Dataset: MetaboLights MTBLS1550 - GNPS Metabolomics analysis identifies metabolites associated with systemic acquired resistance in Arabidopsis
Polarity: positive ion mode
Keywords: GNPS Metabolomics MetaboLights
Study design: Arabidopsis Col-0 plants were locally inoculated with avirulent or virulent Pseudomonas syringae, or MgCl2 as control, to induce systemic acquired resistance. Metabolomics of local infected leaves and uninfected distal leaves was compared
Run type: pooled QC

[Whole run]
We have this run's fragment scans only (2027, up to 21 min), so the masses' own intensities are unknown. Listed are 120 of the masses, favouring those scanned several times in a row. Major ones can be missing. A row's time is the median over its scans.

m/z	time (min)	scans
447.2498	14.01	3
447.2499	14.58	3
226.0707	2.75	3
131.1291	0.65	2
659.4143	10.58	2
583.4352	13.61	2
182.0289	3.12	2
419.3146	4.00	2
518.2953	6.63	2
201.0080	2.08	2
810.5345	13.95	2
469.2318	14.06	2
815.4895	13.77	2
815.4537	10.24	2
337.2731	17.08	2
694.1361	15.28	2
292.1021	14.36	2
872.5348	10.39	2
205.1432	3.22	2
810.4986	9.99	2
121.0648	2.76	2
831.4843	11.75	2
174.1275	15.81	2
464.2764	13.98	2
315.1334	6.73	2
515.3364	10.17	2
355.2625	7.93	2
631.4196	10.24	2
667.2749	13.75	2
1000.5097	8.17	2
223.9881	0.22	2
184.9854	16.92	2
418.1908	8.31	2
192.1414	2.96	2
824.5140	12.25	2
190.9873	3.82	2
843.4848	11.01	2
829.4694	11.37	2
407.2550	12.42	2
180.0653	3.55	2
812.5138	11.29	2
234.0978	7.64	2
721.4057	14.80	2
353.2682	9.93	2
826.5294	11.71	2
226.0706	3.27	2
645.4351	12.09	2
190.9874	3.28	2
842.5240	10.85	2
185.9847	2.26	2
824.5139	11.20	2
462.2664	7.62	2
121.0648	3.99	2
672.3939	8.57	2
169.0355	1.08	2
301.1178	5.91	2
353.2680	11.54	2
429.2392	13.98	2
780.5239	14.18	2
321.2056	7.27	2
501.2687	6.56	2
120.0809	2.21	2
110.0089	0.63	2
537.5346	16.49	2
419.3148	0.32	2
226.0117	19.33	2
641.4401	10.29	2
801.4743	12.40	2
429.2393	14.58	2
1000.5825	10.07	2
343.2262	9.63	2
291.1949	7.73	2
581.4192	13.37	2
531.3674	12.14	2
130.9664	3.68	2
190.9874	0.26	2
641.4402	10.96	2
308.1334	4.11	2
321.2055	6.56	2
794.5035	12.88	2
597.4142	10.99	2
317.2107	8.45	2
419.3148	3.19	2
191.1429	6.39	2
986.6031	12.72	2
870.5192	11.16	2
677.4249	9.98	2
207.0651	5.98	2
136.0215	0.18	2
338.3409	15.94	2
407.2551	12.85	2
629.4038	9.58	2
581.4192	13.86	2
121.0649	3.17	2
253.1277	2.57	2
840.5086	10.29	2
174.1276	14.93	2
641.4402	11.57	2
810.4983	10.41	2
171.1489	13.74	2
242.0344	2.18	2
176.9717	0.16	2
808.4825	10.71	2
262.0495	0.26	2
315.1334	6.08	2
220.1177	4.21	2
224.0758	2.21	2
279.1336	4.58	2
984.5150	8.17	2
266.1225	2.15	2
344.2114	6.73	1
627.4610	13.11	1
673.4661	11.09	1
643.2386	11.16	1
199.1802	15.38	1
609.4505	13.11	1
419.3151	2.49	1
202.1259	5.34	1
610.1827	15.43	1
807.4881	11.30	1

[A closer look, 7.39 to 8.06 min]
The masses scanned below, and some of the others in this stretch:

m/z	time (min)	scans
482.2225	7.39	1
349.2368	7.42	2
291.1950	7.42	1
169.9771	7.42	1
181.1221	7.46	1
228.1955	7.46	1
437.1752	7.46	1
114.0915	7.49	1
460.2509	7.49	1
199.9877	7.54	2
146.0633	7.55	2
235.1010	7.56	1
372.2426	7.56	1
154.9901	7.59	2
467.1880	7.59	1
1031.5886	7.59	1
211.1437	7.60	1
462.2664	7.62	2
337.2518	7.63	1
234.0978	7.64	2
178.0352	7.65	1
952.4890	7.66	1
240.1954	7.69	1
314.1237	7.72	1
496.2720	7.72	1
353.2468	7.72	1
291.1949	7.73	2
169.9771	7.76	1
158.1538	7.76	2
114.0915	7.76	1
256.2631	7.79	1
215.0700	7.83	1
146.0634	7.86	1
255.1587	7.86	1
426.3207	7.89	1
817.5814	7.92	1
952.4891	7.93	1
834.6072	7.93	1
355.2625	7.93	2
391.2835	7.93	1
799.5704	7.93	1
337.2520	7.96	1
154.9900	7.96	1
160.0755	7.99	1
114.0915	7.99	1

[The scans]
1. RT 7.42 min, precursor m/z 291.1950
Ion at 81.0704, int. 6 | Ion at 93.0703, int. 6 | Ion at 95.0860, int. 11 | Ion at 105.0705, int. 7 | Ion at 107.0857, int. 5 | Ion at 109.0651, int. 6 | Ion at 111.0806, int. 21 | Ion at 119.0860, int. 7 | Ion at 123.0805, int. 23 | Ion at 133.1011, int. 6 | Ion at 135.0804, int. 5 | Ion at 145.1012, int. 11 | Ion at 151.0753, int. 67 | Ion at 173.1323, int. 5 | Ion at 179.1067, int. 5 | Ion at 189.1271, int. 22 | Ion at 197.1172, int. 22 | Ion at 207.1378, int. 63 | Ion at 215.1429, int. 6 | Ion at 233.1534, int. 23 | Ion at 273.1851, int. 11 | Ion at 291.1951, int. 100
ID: The ion is C18H27O3+.
Peak formulas, by exact mass: 81.0704: C6H9+ | 93.0703: C7H9+ | 95.0860: C7H11+ | 105.0705: C8H9+ | 107.0857: C8H11+ | 109.0651: C7H9O+ | 111.0806: C7H11O+ | 119.0860: C9H11+ | 123.0805: C8H11O+ | 133.1011: C10H13+ | 135.0804: C9H11O+ | 145.1012: C11H13+ | 151.0753: C9H11O2+ | 173.1323: C13H17+ | 179.1067: C11H15O2+ | 189.1271: C13H17O+ | 197.1172: C11H17O3+ (loss of C7H10) | 207.1378: C13H19O2+ (loss of C5H8O) | 215.1429: C15H19O+ (loss of C3H8O2) | 233.1534: C15H21O2+ (loss of C3H6O) | 273.1851: C18H25O2+ (loss of H2O) | 291.1951: C18H27O3+ (precursor)

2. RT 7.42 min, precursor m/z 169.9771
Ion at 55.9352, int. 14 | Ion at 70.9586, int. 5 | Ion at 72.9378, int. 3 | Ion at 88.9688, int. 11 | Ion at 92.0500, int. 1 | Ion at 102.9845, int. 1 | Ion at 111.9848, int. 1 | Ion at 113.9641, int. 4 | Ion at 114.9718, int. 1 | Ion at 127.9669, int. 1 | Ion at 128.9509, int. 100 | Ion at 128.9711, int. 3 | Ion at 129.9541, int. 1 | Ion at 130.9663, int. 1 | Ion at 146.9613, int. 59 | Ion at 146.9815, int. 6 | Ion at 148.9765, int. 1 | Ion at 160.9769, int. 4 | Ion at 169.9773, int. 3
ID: Likely inorganic or metal-containing ion.

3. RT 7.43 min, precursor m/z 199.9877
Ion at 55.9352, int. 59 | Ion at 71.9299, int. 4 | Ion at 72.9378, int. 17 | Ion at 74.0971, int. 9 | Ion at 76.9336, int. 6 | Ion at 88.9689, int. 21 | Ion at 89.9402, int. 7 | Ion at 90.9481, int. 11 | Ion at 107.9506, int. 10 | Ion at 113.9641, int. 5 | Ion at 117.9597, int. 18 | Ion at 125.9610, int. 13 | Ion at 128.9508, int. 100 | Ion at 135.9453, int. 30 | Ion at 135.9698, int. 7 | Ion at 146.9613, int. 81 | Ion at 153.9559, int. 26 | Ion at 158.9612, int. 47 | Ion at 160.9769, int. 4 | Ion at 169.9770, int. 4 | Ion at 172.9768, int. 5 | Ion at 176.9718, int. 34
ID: Likely inorganic or metal-containing ion.

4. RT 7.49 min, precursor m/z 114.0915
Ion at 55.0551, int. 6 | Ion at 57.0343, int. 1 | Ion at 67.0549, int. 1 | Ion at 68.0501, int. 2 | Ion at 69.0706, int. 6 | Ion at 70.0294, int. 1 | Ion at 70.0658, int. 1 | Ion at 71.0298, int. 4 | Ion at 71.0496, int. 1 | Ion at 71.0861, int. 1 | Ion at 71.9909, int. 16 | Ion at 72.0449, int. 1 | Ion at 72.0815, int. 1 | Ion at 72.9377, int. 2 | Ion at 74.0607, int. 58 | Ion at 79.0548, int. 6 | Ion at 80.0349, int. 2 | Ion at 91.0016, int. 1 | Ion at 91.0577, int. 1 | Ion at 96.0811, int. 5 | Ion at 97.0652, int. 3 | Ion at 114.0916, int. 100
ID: The ion is C6H12NO+.
Peak formulas, by exact mass: 55.0551: C4H7+ (loss of C2H5NO) | 69.0706: C5H9+ (loss of CH3NO) | 74.0607: C3H8NO+ (loss of C3H4) | 79.0548: C6H7+ (loss of H2O + NH3) | 96.0811: C6H10N+ (loss of H2O) | 97.0652: C6H9O+ (loss of NH3) | 114.0916: C6H12NO+ (precursor)

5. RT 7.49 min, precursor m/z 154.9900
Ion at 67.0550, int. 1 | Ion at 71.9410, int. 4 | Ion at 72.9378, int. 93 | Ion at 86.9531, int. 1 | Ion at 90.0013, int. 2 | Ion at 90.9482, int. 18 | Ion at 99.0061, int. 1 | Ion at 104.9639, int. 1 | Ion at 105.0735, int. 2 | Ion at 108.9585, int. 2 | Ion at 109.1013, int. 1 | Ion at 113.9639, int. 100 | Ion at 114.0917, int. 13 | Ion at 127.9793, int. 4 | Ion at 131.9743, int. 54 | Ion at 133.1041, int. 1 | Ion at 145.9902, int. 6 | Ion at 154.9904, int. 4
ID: Likely inorganic or metal-containing ion.

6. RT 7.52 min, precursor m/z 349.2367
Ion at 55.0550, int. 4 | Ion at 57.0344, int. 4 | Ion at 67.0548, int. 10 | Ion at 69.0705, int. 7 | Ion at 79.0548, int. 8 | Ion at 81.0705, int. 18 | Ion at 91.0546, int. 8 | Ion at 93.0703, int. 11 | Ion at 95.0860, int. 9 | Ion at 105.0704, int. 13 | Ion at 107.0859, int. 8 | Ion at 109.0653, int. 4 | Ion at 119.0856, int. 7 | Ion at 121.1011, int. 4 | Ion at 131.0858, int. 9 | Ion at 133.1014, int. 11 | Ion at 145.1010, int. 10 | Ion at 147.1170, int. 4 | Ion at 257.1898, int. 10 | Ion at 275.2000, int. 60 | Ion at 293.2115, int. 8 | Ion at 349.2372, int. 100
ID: The ion is C21H33O4+.
Candidates for C21H34O5 [M+H-H2O]+, with the chance of each: 0.21 CCC=CCC1C(=O)C=CC1CCCCCCCC(=O)OCC(O)CO | 0.79 other
Peak formulas, by exact mass: 55.0550: C4H7+ | 57.0344: C3H5O+ | 67.0548: C5H7+ | 69.0705: C5H9+ | 79.0548: C6H7+ | 81.0705: C6H9+ | 91.0546: C7H7+ | 93.0703: C7H9+ | 95.0860: C7H11+ | 105.0704: C8H9+ | 107.0859: C8H11+ | 109.0653: C7H9O+ | 119.0856: C9H11+ | 121.1011: C9H13+ | 131.0858: C10H11+ | 133.1014: C10H13+ | 145.1010: C11H13+ | 147.1170: C11H15+ | 257.1898: C18H25O+ (loss of C3H8O3) | 293.2115: C18H29O3+ (loss of C3H4O) | 349.2372: C21H33O4+ (precursor)

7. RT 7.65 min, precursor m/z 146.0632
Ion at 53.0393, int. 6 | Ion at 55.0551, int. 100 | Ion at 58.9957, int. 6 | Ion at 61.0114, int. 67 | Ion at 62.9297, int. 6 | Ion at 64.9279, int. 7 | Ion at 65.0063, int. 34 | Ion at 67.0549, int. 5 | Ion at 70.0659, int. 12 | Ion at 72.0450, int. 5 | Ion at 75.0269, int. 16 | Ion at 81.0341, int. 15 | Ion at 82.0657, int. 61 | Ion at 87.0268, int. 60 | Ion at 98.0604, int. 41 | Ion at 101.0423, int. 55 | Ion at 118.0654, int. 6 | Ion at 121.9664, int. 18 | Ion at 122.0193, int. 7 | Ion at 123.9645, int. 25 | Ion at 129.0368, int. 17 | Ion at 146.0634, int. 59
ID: [M+H]+ of C6H11NOS; best candidate, uncertain: 5-methylsulfinylpentyl nitrile, C[S+]([O-])CCCCC#N.
Candidates for C6H11NOS [M+H]+, with the chance of each: 0.54 5-methylsulfinylpentyl nitrile, C[S+]([O-])CCCCC#N | 0.46 other
Peak formulas, by exact mass: 53.0393: C4H5+ (loss of C2H7NOS) | 55.0551: C4H7+ (loss of C2H5NOS) | 58.9957: C2H3S+ (loss of C4H9NO) | 61.0114: C2H5S+ (loss of C4H7NO) | 65.0063: CH5OS+ (loss of C5H7N) | 67.0549: C5H7+ (loss of CH5NOS) | 70.0659: C4H8N+ (loss of C2H4OS) | 72.0450: C3H6NO+ (loss of C3H6S) | 75.0269: C3H7S+ (loss of C3H5NO) | 81.0341: C5H5O+ | 82.0657: C5H8N+ (loss of CH4OS) | 87.0268: C4H7S+ (loss of C2H5NO) | 98.0604: C5H8NO+ (loss of CH4S) | 101.0423: C5H9S+ (loss of CH3NO) | 129.0368: C6H9OS+ (loss of NH3) | 146.0634: C6H12NOS+ (precursor)

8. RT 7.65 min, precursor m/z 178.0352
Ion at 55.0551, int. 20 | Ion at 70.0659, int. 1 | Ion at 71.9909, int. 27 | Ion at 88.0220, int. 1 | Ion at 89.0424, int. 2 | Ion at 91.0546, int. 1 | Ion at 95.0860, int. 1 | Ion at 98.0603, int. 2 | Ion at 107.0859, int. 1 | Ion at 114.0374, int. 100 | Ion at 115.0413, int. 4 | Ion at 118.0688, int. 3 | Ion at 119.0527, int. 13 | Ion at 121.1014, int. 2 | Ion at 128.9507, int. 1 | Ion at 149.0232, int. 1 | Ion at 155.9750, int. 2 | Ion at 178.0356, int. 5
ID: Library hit: sulforaphane; C6H11NOS2; [M+H]+; C[S+]([O-])CCCCN=C=S. Isomers are not excluded. Compound class: Sulfoxides.
Peak formulas, by exact mass: 55.0551: C4H7+ | 71.9909: C2H2NS+ | 89.0424: C4H9S+ (loss of C2H3NOS) | 98.0603: C5H8NO+ (loss of CH4S2) | 114.0374: C5H8NS+ (*CCCCN=C=S) | 118.0688: C5H12NS+ (loss of COS) | 119.0527: C5H11OS+ (*CCCC[S+](C)[O-]) | 178.0356: C6H12NOS2+ (precursor)

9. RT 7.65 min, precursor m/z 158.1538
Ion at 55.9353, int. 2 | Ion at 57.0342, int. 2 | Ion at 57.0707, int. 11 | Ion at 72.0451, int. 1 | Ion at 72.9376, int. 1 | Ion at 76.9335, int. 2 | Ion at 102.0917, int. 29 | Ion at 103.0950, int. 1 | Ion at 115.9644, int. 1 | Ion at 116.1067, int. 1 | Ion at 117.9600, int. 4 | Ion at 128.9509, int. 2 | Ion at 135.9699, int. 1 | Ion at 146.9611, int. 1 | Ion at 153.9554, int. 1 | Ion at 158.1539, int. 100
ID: Likely formula C9H19NO ([M+H]+, ion C9H20NO+).
Peak formulas, by exact mass: 57.0342: C3H5O+ | 57.0707: C4H9+ | 102.0917: C5H12NO+ (loss of C4H8) | 158.1539: C9H20NO+ (precursor)

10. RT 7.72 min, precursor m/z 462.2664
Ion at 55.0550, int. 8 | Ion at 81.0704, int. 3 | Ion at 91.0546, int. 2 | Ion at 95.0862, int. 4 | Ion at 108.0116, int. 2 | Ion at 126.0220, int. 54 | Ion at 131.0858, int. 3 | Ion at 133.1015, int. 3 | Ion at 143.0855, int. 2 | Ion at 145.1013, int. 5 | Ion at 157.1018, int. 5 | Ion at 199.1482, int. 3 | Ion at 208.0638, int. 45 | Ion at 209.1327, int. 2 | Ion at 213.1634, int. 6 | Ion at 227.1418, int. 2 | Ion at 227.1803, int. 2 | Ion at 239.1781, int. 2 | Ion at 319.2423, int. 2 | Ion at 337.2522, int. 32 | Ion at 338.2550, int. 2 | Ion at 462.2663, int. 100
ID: Best ion formula, uncertain: C26H40NO4S+.
Peak formulas, by exact mass: 55.0550: C4H7+ | 81.0704: C6H9+ | 91.0546: C7H7+ | 95.0862: C7H11+ | 108.0116: C2H6NO2S+ | 126.0220: C2H8NO3S+ | 131.0858: C10H11+ | 133.1015: C10H13+ | 143.0855: C11H11+ | 145.1013: C11H13+ | 157.1018: C12H13+ | 199.1482: C15H19+ | 208.0638: C7H14NO4S+ | 209.1327: C16H17+ | 213.1634: C16H21+ | 337.2522: C24H33O+ | 462.2663: C26H40NO4S+ (precursor)

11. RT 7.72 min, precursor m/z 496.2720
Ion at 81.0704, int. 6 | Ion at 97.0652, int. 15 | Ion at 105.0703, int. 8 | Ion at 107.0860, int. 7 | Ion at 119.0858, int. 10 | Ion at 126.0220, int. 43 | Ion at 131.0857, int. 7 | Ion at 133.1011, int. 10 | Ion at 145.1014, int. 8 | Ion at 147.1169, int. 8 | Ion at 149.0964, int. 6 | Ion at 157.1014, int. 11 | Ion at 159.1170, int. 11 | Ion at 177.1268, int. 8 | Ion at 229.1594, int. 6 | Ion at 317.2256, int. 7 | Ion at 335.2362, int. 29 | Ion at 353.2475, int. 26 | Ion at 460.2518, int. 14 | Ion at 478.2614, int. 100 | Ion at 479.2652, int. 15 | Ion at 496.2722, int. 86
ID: The ion is C26H42NO6S+.

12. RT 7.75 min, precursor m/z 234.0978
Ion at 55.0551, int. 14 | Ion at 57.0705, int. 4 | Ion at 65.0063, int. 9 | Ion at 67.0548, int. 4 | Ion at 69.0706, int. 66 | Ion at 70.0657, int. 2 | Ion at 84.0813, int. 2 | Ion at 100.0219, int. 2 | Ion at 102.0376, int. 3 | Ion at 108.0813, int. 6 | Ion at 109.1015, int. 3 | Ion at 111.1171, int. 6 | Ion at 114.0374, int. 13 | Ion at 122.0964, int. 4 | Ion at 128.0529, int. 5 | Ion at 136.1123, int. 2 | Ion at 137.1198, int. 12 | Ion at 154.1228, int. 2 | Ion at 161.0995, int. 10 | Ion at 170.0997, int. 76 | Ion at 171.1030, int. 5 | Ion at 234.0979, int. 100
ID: [M+H]+ of C10H19NOS2, probably 1-isothiocyanato-8-methanesulfinyloctane, C[S+]([O-])CCCCCCCCN=C=S.
Candidates for C10H19NOS2 [M+H]+, with the chance of each: 0.71 1-isothiocyanato-8-methanesulfinyloctane, C[S+]([O-])CCCCCCCCN=C=S | 0.29 other
Peak formulas, by exact mass: 55.0551: C4H7+ | 57.0705: C4H9+ | 65.0063: CH5OS+ | 67.0548: C5H7+ | 69.0706: C5H9+ | 102.0376: C4H8NS+ (*CCCN=C=S) | 108.0813: C7H10N+ | 111.1171: C8H15+ | 114.0374: C5H8NS+ (*CCCCN=C=S) | 122.0964: C8H12N+ | 128.0529: C6H10NS+ (*CCCCCN=C=S) | 161.0995: C8H17OS+ (*CCCCCCC[S+](C)[O-]) | 170.0997: C9H16NS+ (*CCCCCCCCN=C=S) | 234.0979: C10H20NOS2+ (precursor)

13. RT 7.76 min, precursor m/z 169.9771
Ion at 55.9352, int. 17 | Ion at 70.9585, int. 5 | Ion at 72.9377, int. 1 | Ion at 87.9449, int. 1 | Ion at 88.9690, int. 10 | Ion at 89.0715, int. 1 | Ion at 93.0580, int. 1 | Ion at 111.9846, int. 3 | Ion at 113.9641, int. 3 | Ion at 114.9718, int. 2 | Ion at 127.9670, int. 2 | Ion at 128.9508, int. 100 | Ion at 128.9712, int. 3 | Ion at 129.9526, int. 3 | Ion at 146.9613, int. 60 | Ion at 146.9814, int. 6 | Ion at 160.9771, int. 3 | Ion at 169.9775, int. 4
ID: Likely inorganic or metal-containing ion.

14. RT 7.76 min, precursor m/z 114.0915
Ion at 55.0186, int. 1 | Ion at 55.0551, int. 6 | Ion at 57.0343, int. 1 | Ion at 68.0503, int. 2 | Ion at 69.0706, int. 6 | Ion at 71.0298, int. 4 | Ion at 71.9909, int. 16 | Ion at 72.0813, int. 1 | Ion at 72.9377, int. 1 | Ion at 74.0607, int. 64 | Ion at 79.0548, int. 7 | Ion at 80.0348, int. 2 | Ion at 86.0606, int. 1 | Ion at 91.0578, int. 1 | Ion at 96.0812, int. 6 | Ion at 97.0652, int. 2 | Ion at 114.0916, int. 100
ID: The ion is C6H12NO+.
Peak formulas, by exact mass: 55.0551: C4H7+ (loss of C2H5NO) | 69.0706: C5H9+ (loss of CH3NO) | 74.0607: C3H8NO+ (loss of C3H4) | 79.0548: C6H7+ (loss of H2O + NH3) | 96.0812: C6H10N+ (loss of H2O) | 114.0916: C6H12NO+ (precursor)

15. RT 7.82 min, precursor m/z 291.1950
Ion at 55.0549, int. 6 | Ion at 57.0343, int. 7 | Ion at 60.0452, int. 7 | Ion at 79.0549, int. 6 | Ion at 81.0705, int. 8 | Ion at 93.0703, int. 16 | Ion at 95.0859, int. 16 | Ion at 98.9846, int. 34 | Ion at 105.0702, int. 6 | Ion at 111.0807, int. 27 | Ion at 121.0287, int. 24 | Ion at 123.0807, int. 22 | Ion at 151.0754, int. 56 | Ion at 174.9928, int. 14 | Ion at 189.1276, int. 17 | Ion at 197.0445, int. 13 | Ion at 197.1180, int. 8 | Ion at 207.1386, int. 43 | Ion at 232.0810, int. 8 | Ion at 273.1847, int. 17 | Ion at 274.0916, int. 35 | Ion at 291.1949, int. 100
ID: The ion is C18H27O3+.
Peak formulas, by exact mass: 55.0549: C4H7+ | 57.0343: C3H5O+ | 79.0549: C6H7+ | 81.0705: C6H9+ | 93.0703: C7H9+ | 95.0859: C7H11+ | 105.0702: C8H9+ | 111.0807: C7H11O+ | 121.0287: C7H5O2+ | 123.0807: C8H11O+ | 151.0754: C9H11O2+ | 189.1276: C13H17O+ | 197.1180: C11H17O3+ (loss of C7H10) | 207.1386: C13H19O2+ (loss of C5H8O) | 273.1847: C18H25O2+ (loss of H2O) | 291.1949: C18H27O3+ (precursor)

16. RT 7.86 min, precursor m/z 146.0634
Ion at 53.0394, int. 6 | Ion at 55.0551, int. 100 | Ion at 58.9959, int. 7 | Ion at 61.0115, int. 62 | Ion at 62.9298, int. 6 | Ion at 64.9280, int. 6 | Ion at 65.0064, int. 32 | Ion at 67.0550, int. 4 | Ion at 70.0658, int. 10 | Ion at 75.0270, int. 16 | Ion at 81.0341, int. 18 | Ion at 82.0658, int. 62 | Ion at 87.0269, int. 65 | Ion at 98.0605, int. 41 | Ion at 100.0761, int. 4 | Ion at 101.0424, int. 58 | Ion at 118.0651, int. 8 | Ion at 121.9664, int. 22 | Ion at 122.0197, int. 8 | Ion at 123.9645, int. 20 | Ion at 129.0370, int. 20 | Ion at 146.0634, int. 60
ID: [M+H]+ of C6H11NOS; best candidate, uncertain: 5-methylsulfinylpentyl nitrile, C[S+]([O-])CCCCC#N.
Candidates for C6H11NOS [M+H]+, with the chance of each: 0.54 5-methylsulfinylpentyl nitrile, C[S+]([O-])CCCCC#N | 0.46 other
Peak formulas, by exact mass: 53.0394: C4H5+ (loss of C2H7NOS) | 55.0551: C4H7+ (loss of C2H5NOS) | 58.9959: C2H3S+ (loss of C4H9NO) | 61.0115: C2H5S+ (loss of C4H7NO) | 65.0064: CH5OS+ (loss of C5H7N) | 67.0550: C5H7+ (loss of CH5NOS) | 70.0658: C4H8N+ (loss of C2H4OS) | 75.0270: C3H7S+ (loss of C3H5NO) | 81.0341: C5H5O+ | 82.0658: C5H8N+ (loss of CH4OS) | 87.0269: C4H7S+ (loss of C2H5NO) | 98.0605: C5H8NO+ (loss of CH4S) | 101.0424: C5H9S+ (loss of CH3NO) | 129.0370: C6H9OS+ (loss of NH3) | 146.0634: C6H12NOS+ (precursor)

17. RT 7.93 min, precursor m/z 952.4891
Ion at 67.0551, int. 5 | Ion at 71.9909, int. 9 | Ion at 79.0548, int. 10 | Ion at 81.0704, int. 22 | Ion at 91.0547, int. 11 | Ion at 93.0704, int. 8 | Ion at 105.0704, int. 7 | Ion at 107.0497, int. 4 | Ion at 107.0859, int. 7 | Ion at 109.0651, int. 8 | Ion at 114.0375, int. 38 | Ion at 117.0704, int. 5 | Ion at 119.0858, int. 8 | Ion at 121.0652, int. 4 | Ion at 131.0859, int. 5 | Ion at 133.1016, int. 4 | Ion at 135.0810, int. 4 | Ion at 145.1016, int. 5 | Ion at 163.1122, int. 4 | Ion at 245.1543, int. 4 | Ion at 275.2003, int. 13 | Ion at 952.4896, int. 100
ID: Low-mass fragments fit 163.1122 C11H15O+, 145.1016 C11H13+, 135.0810 C9H11O+, 133.1016 C10H13+, 131.0859 C10H11+, 121.0652 C8H9O+, 119.0858 C9H11+, 117.0704 C9H9+, 109.0651 C7H9O+, 107.0859 C8H11+, 107.0497 C7H7O+, 105.0704 C8H9+, 93.0704 C7H9+, 91.0547 C7H7+, 81.0704 C6H9+, 79.0548 C6H7+. Often a marker: 91.0547 (benzyl or tropylium); isomers are possible.

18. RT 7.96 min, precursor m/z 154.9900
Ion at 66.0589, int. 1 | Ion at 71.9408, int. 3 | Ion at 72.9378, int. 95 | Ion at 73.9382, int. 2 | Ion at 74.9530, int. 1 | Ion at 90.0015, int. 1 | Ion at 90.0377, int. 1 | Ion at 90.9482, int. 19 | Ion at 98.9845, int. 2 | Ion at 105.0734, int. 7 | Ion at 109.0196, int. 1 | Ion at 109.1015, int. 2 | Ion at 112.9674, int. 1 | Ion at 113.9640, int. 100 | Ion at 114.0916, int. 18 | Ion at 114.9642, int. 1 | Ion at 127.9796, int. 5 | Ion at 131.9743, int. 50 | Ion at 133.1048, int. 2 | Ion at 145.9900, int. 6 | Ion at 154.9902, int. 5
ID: Likely inorganic or metal-containing ion.

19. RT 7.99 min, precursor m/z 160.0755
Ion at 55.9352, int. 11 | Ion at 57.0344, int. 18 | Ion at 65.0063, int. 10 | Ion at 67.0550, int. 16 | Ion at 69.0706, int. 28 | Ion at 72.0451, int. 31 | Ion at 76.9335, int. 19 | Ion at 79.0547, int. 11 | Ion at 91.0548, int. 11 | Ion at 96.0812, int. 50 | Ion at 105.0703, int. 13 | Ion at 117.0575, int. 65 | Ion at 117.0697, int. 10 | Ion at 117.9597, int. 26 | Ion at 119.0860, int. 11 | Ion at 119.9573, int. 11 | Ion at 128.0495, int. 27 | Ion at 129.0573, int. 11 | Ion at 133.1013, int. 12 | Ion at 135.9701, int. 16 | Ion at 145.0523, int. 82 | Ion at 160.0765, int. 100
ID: Likely formula C10H9NO ([M+H]+, ion C10H10NO+).
Candidates for C10H9NO [M+H]+, with the chance of each: 0.25 6-methoxyquinoline, COc1ccc2ncccc2c1 | 0.13 1-methyl-2-quinolinone, Cn1c(=O)ccc2ccccc21 | 0.03 2-methoxyquinoline, COc1ccc2ccccc2n1 | 0.59 other
Peak formulas, by exact mass: 57.0344: C3H5O+ | 67.0550: C5H7+ (loss of C5H3NO) | 72.0451: C3H6NO+ (loss of C7H4) | 79.0547: C6H7+ (loss of C4H3NO) | 91.0548: C7H7+ (loss of C3H3NO) | 105.0703: C8H9+ (loss of C2HNO) | 117.0575: C8H7N+• | 117.0697: C9H9+ (loss of HNCO) | 128.0495: C9H6N+ (loss of CH4O) | 129.0573: C9H7N+• | 145.0523: C9H7NO+• | 160.0765: C10H10NO+ (precursor)

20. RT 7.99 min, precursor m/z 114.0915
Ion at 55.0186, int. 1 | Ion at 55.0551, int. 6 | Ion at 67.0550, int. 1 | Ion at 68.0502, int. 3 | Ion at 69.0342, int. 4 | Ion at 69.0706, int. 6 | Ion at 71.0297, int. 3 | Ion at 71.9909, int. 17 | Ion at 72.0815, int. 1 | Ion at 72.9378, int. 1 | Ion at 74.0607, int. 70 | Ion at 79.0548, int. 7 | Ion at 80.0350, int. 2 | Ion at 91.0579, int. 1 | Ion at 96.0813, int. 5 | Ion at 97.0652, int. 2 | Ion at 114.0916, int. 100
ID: The ion is C6H12NO+.
Peak formulas, by exact mass: 55.0551: C4H7+ (loss of C2H5NO) | 68.0502: C4H6N+ (loss of C2H6O) | 69.0342: C4H5O+ (loss of C2H7N) | 69.0706: C5H9+ (loss of CH3NO) | 74.0607: C3H8NO+ (loss of C3H4) | 79.0548: C6H7+ (loss of H2O + NH3) | 96.0813: C6H10N+ (loss of H2O) | 114.0916: C6H12NO+ (precursor)

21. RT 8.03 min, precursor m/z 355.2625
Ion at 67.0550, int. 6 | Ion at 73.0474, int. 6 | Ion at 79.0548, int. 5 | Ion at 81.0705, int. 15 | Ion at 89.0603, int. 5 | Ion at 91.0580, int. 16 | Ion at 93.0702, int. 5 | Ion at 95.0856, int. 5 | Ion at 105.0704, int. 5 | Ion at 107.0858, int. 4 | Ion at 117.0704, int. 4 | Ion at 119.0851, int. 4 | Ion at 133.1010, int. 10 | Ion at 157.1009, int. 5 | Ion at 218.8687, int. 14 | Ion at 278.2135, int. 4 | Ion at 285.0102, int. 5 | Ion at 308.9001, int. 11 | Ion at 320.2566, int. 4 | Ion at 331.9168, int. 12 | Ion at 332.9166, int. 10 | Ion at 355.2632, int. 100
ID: Best ion formula, uncertain: C24H35O2+.
Peak formulas, by exact mass: 67.0550: C5H7+ | 79.0548: C6H7+ | 81.0705: C6H9+ | 93.0702: C7H9+ | 95.0856: C7H11+ | 105.0704: C8H9+ | 107.0858: C8H11+ | 117.0704: C9H9+ | 119.0851: C9H11+ | 133.1010: C10H13+ | 157.1009: C12H13+ | 355.2632: C24H35O2+ (precursor)

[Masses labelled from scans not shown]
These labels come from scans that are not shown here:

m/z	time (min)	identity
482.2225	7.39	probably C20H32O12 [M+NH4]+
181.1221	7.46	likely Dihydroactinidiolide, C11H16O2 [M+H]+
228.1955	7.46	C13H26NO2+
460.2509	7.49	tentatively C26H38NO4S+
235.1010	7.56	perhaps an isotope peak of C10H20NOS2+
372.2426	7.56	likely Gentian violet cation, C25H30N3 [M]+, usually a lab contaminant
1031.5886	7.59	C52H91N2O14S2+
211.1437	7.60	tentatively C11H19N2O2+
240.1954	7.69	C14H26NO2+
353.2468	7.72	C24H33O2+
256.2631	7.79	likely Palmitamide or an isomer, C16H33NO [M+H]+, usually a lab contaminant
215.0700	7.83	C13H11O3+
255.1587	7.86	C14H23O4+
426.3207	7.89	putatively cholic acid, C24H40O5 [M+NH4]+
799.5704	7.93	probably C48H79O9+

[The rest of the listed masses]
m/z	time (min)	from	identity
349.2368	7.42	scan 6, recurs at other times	C21H33O4+ (perhaps background, or a peak's tail)
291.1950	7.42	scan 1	C18H27O3+
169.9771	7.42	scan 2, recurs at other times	probably an inorganic or metal-containing ion (perhaps background, or a peak's tail)
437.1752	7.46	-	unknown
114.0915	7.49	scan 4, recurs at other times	C6H12NO+ (perhaps background, or a peak's tail)
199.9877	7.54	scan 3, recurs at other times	probably an inorganic or metal-containing ion (perhaps background, or a peak's tail)
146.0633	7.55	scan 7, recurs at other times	tentatively 5-methylsulfinylpentyl nitrile, C6H11NOS [M+H]+ (perhaps background, or a peak's tail)
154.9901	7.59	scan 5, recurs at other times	probably an inorganic or metal-containing ion (perhaps background, or a peak's tail)
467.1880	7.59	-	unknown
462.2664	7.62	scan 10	tentatively C26H40NO4S+
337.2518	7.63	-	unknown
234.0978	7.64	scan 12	likely 1-isothiocyanato-8-methanesulfinyloctane, C10H19NOS2 [M+H]+
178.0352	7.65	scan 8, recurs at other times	putatively sulforaphane, C6H11NOS2 [M+H]+ (perhaps background, or a peak's tail)
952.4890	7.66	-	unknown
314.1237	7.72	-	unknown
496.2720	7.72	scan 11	probably C26H42NO6S+
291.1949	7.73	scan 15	C18H27O3+
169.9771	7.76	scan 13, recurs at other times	probably an inorganic or metal-containing ion (perhaps background, or a peak's tail)
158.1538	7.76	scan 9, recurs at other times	probably C9H19NO [M+H]+ (perhaps background, or a peak's tail)
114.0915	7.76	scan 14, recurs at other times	C6H12NO+ (perhaps background, or a peak's tail)
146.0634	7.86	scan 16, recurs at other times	tentatively 5-methylsulfinylpentyl nitrile, C6H11NOS [M+H]+ (perhaps background, or a peak's tail)
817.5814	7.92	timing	probably [2M+H]+ of the molecule that gives 426.3207 (putatively cholic acid)
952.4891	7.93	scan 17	unknown
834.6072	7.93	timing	probably [2M+NH4]+ of the molecule that gives 426.3207 (putatively cholic acid)
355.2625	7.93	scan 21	tentatively C24H35O2+
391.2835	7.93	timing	probably [M+H-H2O]+ of the molecule that gives 426.3207 (putatively cholic acid)
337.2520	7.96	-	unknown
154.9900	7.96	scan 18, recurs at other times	probably an inorganic or metal-containing ion (perhaps background, or a peak's tail)
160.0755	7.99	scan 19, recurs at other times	probably C10H9NO [M+H]+ (perhaps background, or a peak's tail)
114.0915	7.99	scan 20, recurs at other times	C6H12NO+ (perhaps background, or a peak's tail)

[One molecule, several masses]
- At 7.89 min, 4 masses probably come from one molecule, putatively cholic acid (C24H40O5): 426.3207 [M+NH4]+, 391.2835 [M+H-H2O]+, 817.5814 [2M+H]+ and 834.6072 [2M+NH4]+.